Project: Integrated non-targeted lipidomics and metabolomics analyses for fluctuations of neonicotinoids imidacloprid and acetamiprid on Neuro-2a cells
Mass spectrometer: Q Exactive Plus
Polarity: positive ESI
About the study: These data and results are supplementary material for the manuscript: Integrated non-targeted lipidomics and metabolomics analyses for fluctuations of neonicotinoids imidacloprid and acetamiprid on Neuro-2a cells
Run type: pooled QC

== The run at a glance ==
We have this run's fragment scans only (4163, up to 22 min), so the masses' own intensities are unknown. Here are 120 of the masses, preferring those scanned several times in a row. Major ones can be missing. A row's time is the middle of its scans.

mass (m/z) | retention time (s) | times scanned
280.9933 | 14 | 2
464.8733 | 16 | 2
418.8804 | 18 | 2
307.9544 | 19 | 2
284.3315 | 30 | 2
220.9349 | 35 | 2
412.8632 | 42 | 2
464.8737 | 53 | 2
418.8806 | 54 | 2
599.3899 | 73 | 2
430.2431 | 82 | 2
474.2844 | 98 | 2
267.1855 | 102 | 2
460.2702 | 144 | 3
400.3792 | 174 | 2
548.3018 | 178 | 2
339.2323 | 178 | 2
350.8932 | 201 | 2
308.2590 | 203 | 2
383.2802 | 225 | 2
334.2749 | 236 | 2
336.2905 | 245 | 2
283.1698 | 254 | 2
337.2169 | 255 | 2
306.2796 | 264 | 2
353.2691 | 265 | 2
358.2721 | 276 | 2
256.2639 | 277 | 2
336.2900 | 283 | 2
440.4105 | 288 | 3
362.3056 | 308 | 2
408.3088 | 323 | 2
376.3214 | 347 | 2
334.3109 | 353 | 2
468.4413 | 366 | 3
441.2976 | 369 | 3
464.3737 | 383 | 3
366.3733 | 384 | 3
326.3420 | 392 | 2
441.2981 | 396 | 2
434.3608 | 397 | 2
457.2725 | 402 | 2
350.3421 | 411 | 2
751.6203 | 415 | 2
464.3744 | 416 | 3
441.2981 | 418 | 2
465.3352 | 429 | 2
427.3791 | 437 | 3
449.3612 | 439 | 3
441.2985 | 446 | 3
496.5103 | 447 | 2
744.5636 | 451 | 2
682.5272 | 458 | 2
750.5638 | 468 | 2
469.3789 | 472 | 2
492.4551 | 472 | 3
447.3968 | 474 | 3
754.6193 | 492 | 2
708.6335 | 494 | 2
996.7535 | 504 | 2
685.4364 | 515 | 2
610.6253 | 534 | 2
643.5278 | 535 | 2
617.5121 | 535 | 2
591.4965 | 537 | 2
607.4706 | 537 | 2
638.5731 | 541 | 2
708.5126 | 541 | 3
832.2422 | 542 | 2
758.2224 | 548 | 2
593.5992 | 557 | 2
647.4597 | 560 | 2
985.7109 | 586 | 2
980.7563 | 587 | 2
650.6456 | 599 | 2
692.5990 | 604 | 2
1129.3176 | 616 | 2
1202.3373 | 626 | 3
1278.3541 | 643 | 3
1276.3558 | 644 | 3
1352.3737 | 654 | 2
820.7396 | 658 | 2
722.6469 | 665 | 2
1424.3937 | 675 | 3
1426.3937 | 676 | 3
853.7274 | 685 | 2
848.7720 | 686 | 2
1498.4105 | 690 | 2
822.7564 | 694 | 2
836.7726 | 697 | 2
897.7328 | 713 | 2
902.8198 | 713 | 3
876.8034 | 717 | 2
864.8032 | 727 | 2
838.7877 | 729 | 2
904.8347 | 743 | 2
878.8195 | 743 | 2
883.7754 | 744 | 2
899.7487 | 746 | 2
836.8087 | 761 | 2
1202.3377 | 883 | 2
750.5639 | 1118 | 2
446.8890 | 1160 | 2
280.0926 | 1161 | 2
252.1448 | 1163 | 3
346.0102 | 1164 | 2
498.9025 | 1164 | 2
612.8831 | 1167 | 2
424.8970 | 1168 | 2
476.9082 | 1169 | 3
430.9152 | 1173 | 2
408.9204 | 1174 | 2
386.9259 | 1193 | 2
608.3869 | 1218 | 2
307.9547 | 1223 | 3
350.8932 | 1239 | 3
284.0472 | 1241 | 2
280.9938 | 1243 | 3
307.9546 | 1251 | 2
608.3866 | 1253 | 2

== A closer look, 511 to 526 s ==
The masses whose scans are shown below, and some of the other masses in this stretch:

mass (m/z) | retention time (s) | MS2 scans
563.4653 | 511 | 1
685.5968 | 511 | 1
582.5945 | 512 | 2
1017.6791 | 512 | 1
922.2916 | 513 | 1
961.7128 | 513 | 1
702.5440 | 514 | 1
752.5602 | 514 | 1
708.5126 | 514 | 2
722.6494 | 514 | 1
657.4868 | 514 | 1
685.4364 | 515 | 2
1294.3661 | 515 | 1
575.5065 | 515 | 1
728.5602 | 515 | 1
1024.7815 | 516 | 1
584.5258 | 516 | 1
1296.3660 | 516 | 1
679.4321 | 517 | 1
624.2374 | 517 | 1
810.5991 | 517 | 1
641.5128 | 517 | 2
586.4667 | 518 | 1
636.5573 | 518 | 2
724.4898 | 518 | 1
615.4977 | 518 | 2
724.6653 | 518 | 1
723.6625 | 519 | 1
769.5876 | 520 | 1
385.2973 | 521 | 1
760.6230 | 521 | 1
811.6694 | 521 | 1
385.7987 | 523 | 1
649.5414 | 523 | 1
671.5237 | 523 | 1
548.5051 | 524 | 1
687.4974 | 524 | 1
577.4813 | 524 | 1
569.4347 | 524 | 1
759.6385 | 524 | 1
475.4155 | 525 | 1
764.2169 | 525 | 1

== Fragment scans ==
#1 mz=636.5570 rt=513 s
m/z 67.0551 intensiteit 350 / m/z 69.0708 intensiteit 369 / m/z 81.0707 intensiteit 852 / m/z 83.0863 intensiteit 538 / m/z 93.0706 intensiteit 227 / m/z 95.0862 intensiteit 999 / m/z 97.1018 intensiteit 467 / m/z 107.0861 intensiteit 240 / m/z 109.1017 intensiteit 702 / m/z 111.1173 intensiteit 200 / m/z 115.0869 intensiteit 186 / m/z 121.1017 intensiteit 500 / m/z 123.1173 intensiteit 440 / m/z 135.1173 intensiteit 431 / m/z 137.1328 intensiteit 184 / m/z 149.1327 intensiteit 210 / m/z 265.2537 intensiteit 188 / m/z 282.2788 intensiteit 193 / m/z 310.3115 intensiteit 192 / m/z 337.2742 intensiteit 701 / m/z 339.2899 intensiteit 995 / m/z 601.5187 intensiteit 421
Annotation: DG 18:1_18:2, C39H70O5, [M+NH4]+; diacylglycerol by its class-specific fragments.
Peak formulas, by exact mass: 67.0551: C5H7+; 69.0708: C5H9+; 81.0707: C6H9+; 83.0863: C6H11+; 93.0706: C7H9+; 95.0862: C7H11+; 97.1018: C7H13+; 107.0861: C8H11+; 109.1017: C8H13+; 111.1173: C8H15+; 121.1017: C9H13+; 135.1173: C10H15+; 137.1328: C10H17+; 149.1327: C11H17+; 265.2537: C18H33O+; 310.3115: C20H40NO+; 337.2742: C21H37O3+; 339.2899: C21H39O3+

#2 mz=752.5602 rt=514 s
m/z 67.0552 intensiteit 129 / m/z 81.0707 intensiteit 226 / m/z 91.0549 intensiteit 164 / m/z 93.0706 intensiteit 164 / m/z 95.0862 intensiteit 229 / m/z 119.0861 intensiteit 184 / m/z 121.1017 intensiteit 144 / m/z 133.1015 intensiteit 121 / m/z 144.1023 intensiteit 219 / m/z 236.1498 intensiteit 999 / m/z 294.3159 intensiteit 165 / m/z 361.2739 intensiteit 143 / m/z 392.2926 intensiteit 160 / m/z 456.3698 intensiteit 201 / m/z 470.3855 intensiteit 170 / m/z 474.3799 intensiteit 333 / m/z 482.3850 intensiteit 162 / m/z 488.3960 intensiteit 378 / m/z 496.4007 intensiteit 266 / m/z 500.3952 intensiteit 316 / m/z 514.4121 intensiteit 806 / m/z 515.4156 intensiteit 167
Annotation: Tentative composition C43H79NO7P+.

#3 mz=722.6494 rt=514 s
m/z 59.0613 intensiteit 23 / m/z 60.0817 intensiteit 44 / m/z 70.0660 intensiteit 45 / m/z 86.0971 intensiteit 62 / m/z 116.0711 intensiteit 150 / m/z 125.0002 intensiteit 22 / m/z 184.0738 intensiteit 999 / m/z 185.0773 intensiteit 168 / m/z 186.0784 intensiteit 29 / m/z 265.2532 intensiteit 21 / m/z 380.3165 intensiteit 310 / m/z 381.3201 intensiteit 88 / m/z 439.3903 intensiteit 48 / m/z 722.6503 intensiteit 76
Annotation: Fragments with one fitting formula: 116.0711 C5H10NO2+, 86.0971 C5H12N+. Formula: undetermined. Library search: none.

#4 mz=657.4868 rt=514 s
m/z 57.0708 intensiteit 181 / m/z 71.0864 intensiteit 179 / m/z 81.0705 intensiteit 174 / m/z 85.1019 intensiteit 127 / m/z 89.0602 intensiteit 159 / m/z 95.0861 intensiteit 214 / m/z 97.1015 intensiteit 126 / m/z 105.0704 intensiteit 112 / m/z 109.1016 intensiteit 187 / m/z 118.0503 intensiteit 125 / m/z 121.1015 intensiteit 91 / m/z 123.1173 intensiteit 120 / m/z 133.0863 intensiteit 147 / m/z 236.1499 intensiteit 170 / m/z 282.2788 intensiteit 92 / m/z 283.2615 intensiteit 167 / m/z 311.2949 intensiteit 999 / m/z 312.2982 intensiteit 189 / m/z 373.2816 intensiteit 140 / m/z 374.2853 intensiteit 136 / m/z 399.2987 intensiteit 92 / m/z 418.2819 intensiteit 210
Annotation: Elutes with scan 1, and the two masses fit one molecule, C39H70O5, as [M+NH4]+ there and [M+K]+ here. So this ion is probably C39H70KO5+.
Peak formulas, by exact mass: 57.0708: C4H9+; 71.0864: C5H11+; 81.0705: C6H9+; 85.1019: C6H13+; 95.0861: C7H11+; 97.1015: C7H13+; 105.0704: C8H9+; 109.1016: C8H13+; 121.1015: C9H13+; 311.2949: C20H39O2+

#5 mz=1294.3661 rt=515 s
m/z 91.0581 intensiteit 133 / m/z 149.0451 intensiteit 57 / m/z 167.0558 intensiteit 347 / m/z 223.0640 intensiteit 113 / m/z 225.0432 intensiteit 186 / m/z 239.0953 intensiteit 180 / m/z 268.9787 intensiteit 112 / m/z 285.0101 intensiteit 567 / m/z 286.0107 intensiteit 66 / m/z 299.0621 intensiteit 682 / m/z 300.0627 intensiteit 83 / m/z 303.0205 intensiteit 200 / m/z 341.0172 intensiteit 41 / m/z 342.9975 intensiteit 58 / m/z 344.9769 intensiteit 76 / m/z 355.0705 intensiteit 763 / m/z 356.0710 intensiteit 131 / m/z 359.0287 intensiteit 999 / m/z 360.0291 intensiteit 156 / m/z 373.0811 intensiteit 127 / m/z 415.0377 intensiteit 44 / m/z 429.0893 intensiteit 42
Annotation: Likely siloxane background ion. (p = 0.95)

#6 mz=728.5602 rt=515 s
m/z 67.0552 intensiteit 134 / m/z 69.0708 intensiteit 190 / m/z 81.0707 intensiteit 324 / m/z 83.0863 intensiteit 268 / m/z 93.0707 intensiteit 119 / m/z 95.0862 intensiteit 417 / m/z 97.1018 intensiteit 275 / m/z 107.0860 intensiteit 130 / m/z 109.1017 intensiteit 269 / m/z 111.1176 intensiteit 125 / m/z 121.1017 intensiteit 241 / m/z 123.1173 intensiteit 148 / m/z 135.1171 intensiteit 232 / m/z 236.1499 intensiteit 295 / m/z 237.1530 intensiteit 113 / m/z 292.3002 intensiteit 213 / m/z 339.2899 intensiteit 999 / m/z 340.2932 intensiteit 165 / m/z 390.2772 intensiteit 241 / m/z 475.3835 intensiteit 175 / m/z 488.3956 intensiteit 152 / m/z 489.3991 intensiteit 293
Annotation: The ion is C41H79NO7P+. (p = 1.00). Likely class: Glycerophospholipids.
Peak formulas, by exact mass: 67.0552: C5H7+; 69.0708: C5H9+; 81.0707: C6H9+; 83.0863: C6H11+; 93.0707: C7H9+; 95.0862: C7H11+; 97.1018: C7H13+; 107.0860: C8H11+; 109.1017: C8H13+; 111.1176: C8H15+; 121.1017: C9H13+; 135.1171: C10H15+; 292.3002: C20H38N+; 339.2899: C21H39O3+; 390.2772: C20H41NO4P+

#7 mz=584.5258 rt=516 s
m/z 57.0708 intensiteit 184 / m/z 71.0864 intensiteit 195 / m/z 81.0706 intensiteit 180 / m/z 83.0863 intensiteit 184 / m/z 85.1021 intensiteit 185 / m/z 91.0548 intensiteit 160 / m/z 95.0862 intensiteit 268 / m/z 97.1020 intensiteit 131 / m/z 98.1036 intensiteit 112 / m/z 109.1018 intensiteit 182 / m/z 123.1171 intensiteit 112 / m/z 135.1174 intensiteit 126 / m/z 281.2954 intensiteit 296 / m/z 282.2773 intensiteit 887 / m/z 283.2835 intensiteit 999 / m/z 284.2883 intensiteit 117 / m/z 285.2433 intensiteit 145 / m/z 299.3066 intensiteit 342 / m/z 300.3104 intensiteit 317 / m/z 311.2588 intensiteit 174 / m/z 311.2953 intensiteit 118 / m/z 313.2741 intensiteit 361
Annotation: Level 3: DG 32:1 | C35H66O5 | [M+NH4]+.
Peak formulas, by exact mass: 57.0708: C4H9+; 71.0864: C5H11+; 81.0706: C6H9+; 83.0863: C6H11+; 85.1021: C6H13+; 91.0548: C7H7+; 95.0862: C7H11+; 97.1020: C7H13+; 109.1018: C8H13+; 135.1174: C10H15+; 285.2433: C17H33O3+; 311.2588: C19H35O3+; 311.2953: C20H39O2+; 313.2741: C19H37O3+

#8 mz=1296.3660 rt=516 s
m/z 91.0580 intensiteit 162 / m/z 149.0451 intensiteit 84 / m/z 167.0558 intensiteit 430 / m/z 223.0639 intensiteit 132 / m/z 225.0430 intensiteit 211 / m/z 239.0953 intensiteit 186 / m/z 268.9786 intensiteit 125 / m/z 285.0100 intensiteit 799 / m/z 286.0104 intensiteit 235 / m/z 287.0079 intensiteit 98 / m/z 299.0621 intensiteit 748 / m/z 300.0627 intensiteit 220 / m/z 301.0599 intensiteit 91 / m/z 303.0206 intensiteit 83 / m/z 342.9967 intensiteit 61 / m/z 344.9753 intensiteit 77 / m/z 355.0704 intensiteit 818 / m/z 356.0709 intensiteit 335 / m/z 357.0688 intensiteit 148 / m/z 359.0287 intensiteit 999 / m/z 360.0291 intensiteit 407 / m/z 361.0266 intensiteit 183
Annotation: Likely siloxane background ion. (p = 0.95)

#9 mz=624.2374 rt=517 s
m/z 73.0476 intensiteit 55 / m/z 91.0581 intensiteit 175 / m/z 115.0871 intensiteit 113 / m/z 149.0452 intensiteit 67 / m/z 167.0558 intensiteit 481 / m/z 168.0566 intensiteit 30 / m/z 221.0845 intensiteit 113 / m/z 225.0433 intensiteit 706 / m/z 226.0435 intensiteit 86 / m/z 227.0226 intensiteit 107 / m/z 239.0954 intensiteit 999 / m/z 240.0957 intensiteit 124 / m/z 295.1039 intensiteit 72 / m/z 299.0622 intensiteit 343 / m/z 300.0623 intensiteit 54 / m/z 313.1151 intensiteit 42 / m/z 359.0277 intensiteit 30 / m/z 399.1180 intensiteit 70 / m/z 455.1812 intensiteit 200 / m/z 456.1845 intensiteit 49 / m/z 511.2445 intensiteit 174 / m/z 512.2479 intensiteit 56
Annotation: Likely siloxane background ion. (p = 0.95)

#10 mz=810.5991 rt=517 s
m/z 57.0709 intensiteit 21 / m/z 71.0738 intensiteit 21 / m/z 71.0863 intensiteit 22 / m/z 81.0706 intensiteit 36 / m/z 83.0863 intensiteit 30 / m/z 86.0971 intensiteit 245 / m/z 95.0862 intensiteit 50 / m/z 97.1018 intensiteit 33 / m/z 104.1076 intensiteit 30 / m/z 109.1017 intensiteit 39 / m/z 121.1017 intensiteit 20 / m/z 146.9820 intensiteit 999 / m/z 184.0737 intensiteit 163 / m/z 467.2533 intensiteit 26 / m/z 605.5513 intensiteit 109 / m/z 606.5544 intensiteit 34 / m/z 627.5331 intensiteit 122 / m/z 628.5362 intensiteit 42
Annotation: Fragments with one fitting formula: 95.0862 C7H11+, 86.0971 C5H12N+. Formula: undetermined. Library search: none. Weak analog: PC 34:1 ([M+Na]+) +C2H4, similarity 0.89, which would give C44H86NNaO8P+.

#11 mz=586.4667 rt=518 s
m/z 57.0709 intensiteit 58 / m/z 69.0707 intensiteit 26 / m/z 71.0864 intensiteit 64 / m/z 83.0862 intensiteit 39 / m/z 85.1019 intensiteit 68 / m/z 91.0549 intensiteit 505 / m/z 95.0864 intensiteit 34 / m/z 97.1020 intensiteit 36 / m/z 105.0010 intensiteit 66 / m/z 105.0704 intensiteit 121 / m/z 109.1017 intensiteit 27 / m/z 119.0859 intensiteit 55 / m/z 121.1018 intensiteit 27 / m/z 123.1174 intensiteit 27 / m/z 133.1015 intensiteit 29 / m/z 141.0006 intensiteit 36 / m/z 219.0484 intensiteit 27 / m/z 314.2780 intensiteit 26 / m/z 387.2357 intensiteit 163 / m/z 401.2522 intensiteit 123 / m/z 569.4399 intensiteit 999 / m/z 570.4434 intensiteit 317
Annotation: Fragments with one fitting formula: 119.0859 C9H11+, 105.0704 C8H9+, 91.0549 C7H7+, 85.1019 C6H13+, 71.0864 C5H11+. Commonly read as 91.0549 (benzyl or tropylium), though other structures fit. Formula: undetermined. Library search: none.

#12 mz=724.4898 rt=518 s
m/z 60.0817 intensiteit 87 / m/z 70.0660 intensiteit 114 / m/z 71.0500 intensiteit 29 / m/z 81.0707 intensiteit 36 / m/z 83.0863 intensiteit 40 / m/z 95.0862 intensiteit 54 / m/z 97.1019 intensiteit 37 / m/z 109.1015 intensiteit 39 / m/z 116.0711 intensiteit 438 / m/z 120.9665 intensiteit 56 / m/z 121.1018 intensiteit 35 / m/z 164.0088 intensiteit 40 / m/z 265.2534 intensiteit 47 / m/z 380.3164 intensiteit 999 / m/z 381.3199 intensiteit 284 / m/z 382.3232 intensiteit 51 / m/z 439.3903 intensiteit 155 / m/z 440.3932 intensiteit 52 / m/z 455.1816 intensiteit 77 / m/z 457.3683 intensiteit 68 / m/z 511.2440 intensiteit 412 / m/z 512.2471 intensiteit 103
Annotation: Fragments with one fitting formula: 116.0711 C5H10NO2+, 95.0862 C7H11+, 70.0660 C4H8N+, 60.0817 C3H10N+. Formula: undetermined. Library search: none.

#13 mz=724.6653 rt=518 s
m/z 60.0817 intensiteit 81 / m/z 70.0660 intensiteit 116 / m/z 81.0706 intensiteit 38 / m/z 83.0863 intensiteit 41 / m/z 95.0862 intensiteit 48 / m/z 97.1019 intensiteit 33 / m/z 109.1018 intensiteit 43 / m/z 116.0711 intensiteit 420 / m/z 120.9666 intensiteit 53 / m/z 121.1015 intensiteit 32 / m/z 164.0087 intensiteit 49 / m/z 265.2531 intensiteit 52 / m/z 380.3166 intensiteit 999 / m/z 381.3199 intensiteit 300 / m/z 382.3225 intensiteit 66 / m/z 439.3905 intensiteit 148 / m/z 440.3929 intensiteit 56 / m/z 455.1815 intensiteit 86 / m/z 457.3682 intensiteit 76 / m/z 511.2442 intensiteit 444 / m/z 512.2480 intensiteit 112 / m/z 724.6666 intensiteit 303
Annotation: Fragments with one fitting formula: 116.0711 C5H10NO2+, 70.0660 C4H8N+, 60.0817 C3H10N+. Formula: undetermined. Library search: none.

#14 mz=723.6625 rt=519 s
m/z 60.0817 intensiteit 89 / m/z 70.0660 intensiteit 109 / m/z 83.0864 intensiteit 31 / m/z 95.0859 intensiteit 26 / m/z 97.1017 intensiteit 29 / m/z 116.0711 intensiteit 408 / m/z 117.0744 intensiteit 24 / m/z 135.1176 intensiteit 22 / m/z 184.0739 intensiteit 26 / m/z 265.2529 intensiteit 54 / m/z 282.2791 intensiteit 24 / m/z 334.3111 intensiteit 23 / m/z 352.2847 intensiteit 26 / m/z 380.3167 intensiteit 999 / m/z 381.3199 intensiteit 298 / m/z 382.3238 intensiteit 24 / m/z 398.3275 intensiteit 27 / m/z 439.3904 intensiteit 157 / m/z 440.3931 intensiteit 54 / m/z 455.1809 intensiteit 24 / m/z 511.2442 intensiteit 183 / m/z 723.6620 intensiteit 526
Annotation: Candidate ion formulas, none certain: C44H87N2O5+, score 0.72. Under C44H87N2O5+: fragments: 439.3904 C26H51N2O3+, 380.3167 C23H42NO3+, 265.2529 C18H33O+, 116.0711 C5H10NO2+, 70.0660 C4H8N+, 60.0817 C3H10N+. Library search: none.

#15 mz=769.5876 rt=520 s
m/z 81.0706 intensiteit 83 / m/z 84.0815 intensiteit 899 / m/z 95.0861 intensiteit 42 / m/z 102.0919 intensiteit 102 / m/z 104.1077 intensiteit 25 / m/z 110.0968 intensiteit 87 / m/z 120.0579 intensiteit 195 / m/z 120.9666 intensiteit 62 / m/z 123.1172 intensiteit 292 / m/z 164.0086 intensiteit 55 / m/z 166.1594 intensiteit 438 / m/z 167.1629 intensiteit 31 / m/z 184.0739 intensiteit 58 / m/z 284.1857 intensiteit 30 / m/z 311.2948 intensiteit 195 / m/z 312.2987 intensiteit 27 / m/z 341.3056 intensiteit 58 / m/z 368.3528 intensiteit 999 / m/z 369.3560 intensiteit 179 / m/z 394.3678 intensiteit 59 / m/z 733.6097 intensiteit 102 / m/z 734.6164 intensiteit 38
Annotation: Fragments with one fitting formula: 166.1594 C11H20N+, 110.0968 C7H12N+, 102.0919 C5H12NO+, 84.0815 C5H10N+, 81.0706 C6H9+. Commonly read as 84.0815 (lysine or pipecolate immonium), though other structures fit. Formula: undetermined. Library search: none.

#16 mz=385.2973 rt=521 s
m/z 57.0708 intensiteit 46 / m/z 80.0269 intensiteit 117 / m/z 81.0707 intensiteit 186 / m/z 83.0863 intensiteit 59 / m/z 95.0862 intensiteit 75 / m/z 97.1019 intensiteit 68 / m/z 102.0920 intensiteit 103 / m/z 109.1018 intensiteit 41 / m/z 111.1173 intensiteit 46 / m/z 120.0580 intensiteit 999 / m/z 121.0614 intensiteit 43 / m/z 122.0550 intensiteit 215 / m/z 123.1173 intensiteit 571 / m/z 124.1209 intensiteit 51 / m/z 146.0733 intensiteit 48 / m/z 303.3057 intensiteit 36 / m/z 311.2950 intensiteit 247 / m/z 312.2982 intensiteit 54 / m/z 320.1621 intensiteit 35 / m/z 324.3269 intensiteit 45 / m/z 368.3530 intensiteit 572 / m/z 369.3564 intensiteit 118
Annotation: Tentative composition C22H41O5+. This spectrum alone may not be enough to confirm it. (p = 0.59).
Ranked candidates: 34% Span 40, CCCCCCCCCCCCCCCC(=O)OCC(O)C1OCC(O)C1O as [M+H-H2O]+; 10% CCCCCCCCCCCCCCCC(=O)OC1COC2C(O)COC12 as [M+H]+; 56% none of these
Peak formulas, by exact mass: 57.0708: C4H9+; 80.0269: C5H4O+•; 81.0707: C6H9+; 83.0863: C6H11+; 95.0862: C7H11+; 97.1019: C7H13+; 109.1018: C8H13+; 111.1173: C8H15+; 120.0580: C8H8O+•; 311.2950: C20H39O2+ loss of C2H2O3

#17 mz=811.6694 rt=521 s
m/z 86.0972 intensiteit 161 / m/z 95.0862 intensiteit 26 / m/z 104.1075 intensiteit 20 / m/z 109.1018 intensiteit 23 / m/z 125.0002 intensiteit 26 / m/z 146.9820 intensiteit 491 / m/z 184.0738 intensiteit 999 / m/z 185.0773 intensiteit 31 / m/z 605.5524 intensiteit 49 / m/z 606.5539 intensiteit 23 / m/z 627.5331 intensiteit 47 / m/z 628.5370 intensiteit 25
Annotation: Probably SM 42:3;O2, C47H91N2O6P, as [M+H]+. (p = 0.90).
Peak formulas, by exact mass: 86.0972: C5H12N+; 184.0738: C5H15NO4P+

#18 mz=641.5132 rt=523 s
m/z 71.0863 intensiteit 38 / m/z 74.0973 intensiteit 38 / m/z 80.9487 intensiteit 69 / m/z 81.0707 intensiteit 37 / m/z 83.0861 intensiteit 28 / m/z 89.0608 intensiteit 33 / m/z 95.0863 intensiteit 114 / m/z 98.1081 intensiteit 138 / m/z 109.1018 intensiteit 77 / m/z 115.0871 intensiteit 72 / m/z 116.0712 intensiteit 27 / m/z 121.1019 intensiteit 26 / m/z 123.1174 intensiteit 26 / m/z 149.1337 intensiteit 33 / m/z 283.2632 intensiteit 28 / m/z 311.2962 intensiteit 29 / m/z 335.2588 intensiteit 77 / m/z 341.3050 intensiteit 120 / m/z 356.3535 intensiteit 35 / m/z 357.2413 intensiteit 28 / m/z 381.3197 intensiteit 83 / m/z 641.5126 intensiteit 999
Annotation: Appears at about the same time as scan 1, and together they fit one molecule, C39H70O5, as [M+NH4]+ there and [M+Na]+ here. Without that clue: Fragments with one fitting formula: 149.1337 C11H17+, 121.1019 C9H13+, 116.0712 C5H10NO2+, 115.0871 C5H11N2O+, 109.1018 C8H13+, 95.0863 C7H11+, 89.0608 C4H9O2+, 83.0861 C6H11+, 81.0707 C6H9+, 74.0973 C4H12N+, 71.0863 C5H11+. Commonly read as 89.0608 (polyethylene glycol unit), though other structures fit. Formula: undetermined. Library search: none.

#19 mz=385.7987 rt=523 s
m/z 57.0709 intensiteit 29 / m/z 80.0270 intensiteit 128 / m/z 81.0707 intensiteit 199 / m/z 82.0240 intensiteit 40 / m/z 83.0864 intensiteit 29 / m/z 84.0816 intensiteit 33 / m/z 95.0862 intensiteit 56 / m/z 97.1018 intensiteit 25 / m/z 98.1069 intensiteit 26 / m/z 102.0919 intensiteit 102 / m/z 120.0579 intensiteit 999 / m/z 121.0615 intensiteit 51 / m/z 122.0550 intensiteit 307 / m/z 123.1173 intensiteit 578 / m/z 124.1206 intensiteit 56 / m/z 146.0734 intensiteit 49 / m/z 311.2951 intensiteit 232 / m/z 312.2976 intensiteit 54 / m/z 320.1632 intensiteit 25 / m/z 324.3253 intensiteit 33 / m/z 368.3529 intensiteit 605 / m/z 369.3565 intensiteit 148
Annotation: Fragments with one fitting formula: 102.0919 C5H12NO+, 95.0862 C7H11+, 81.0707 C6H9+. Formula: undetermined. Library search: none.

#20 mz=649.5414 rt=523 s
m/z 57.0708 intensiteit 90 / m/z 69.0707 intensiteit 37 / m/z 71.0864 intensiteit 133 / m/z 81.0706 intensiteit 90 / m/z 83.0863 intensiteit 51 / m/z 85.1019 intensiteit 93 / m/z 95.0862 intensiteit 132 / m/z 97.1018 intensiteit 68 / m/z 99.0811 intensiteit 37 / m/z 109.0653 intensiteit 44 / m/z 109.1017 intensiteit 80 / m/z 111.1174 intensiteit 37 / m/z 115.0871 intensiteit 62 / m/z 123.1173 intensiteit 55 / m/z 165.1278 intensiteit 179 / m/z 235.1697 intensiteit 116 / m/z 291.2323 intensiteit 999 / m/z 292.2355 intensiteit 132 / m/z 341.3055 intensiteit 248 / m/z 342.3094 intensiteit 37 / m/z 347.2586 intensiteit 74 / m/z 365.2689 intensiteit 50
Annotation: Tentative composition C40H73O6+.
Peak formulas, by exact mass: 57.0708: C4H9+; 71.0864: C5H11+; 81.0706: C6H9+; 83.0863: C6H11+; 85.1019: C6H13+; 95.0862: C7H11+; 97.1018: C7H13+; 109.0653: C7H9O+; 109.1017: C8H13+; 165.1278: C11H17O+; 235.1697: C15H23O2+; 291.2323: C19H31O2+; 341.3055: C21H41O3+; 347.2586: C22H35O3+; 365.2689: C22H37O4+

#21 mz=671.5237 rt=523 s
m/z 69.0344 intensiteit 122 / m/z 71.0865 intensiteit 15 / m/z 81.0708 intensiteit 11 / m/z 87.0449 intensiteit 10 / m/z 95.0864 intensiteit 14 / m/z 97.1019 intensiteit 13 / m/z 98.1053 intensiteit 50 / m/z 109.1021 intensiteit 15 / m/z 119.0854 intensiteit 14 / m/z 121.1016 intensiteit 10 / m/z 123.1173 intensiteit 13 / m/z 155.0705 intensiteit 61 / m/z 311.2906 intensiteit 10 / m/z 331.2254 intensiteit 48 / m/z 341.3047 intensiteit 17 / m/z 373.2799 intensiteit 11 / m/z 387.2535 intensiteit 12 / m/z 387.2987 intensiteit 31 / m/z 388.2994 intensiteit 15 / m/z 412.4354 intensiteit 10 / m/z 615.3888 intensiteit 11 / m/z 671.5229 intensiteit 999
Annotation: Tentative composition C40H72NaO6+. (p = 0.74).
Peak formulas, by exact mass: 69.0344: C4H5O+; 71.0865: C5H11+; 81.0708: C6H9+; 87.0449: C4H7O2+; 95.0864: C7H11+; 97.1019: C7H13+; 109.1021: C8H13+; 119.0854: C9H11+; 121.1016: C9H13+; 155.0705: C8H11O3+; 331.2254: C19H32NaO3+; 387.2535: C22H36NaO4+; 671.5229: precursor

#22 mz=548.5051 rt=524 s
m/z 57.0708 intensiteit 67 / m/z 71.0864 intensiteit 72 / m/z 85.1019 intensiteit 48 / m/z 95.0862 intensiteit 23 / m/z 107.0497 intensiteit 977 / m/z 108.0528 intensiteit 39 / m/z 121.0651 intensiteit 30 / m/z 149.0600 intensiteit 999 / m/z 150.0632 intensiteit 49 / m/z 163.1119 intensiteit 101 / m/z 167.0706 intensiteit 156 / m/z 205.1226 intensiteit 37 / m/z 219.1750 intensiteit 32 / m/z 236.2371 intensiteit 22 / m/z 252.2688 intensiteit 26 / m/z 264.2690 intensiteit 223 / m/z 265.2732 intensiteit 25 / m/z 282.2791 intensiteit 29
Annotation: Tentative composition C35H66NO3+. (p = 0.76).
Peak formulas, by exact mass: 57.0708: C4H9+; 71.0864: C5H11+; 85.1019: C6H13+; 107.0497: C7H7O+; 149.0600: C9H9O2+; 163.1119: C11H15O+; 167.0706: C9H11O3+; 264.2690: C18H34N+

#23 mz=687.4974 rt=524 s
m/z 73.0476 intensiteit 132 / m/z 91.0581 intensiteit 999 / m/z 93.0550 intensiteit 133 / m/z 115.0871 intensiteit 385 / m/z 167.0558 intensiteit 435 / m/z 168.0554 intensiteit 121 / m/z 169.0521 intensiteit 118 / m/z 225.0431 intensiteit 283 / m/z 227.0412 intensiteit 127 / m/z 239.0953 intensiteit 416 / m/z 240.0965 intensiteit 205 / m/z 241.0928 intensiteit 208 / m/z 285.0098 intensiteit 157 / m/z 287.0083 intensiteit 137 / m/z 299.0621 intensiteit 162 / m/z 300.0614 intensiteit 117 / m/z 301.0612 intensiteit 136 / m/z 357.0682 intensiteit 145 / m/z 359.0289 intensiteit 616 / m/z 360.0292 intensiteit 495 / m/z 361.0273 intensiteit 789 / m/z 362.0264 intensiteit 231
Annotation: Tentative composition C40H72KO6+. This ion alone may not settle the call.

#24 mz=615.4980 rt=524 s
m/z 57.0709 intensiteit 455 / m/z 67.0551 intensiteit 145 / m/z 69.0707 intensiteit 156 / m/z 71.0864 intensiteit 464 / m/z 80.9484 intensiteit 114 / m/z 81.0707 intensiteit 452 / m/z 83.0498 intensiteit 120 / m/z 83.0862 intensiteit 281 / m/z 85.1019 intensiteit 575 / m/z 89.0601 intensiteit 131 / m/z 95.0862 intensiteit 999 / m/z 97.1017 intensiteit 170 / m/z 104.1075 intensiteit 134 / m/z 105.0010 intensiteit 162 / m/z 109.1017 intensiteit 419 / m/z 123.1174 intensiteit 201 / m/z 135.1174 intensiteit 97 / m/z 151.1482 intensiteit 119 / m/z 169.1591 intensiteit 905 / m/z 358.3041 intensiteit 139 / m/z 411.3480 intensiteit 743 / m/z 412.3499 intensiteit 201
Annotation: Fragments with one fitting formula: 151.1482 C11H19+, 135.1174 C10H15+, 109.1017 C8H13+, 104.1075 C5H14NO+, 97.1017 C7H13+, 95.0862 C7H11+, 89.0601 C4H9O2+, 85.1019 C6H13+, 83.0862 C6H11+, 83.0498 C5H7O+, 81.0707 C6H9+, 71.0864 C5H11+, 69.0707 C5H9+, 67.0551 C5H7+, 57.0709 C4H9+. Formula: undetermined. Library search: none.

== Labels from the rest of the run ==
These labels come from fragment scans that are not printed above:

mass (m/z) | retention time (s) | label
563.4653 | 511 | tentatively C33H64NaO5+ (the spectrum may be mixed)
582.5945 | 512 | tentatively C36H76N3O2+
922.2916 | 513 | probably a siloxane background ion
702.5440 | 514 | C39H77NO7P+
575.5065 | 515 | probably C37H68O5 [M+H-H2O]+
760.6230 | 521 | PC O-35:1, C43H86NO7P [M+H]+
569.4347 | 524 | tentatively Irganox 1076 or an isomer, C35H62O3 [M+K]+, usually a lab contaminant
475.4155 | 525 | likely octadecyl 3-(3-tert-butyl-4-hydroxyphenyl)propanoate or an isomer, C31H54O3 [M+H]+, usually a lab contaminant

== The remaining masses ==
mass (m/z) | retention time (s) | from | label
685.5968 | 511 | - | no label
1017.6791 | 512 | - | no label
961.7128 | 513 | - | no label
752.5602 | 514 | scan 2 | tentatively C43H79NO7P+
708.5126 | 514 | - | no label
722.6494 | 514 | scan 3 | no label
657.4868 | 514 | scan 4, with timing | probably [M+K]+ of the molecule that gives 636.5573 (DG 18:1_18:2)
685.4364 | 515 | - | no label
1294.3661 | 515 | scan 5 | probably a siloxane background ion
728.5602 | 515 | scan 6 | C41H79NO7P+
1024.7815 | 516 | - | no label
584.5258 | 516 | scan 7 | DG 32:1, C35H66O5 [M+NH4]+
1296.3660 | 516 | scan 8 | probably a siloxane background ion
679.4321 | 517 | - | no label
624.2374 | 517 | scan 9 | probably a siloxane background ion
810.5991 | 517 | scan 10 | no label
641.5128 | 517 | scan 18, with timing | probably [M+Na]+ of the molecule that gives 636.5573 (DG 18:1_18:2)
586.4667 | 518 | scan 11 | no label
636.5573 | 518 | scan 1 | DG 18:1_18:2, C39H70O5 [M+NH4]+
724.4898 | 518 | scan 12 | no label
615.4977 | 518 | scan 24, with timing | probably [M+Na]+ of the molecule that gives 575.5065 (C37H68O5)
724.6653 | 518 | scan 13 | no label
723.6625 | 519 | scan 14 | no label
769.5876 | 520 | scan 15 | no label
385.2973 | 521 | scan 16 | tentatively C22H41O5+
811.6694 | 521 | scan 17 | likely SM 42:3;O2, C47H91N2O6P [M+H]+
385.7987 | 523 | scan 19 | no label
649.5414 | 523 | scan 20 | tentatively C40H73O6+
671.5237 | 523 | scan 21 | tentatively C40H72NaO6+
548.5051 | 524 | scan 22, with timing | probably [M+NH4]+ of the molecule that gives 569.4347 (tentatively Irganox 1076 or an isomer), usually a lab contaminant
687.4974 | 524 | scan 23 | tentatively C40H72KO6+
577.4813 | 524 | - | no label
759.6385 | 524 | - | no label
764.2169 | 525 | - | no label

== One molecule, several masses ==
- At 515 s, 2 masses probably come from one molecule, C37H68O5: 575.5065 [M+H-H2O]+ and 615.4977 [M+Na]+.
- At 518 s, 3 masses probably come from one molecule, DG 18:1_18:2 (C39H70O5): 636.5573 [M+NH4]+, 641.5128 [M+Na]+ and 657.4868 [M+K]+.
- At 524 s, 2 masses probably come from one molecule, tentatively Irganox 1076 or an isomer (C35H62O3), usually a lab contaminant: 569.4347 [M+K]+ and 548.5051 [M+NH4]+.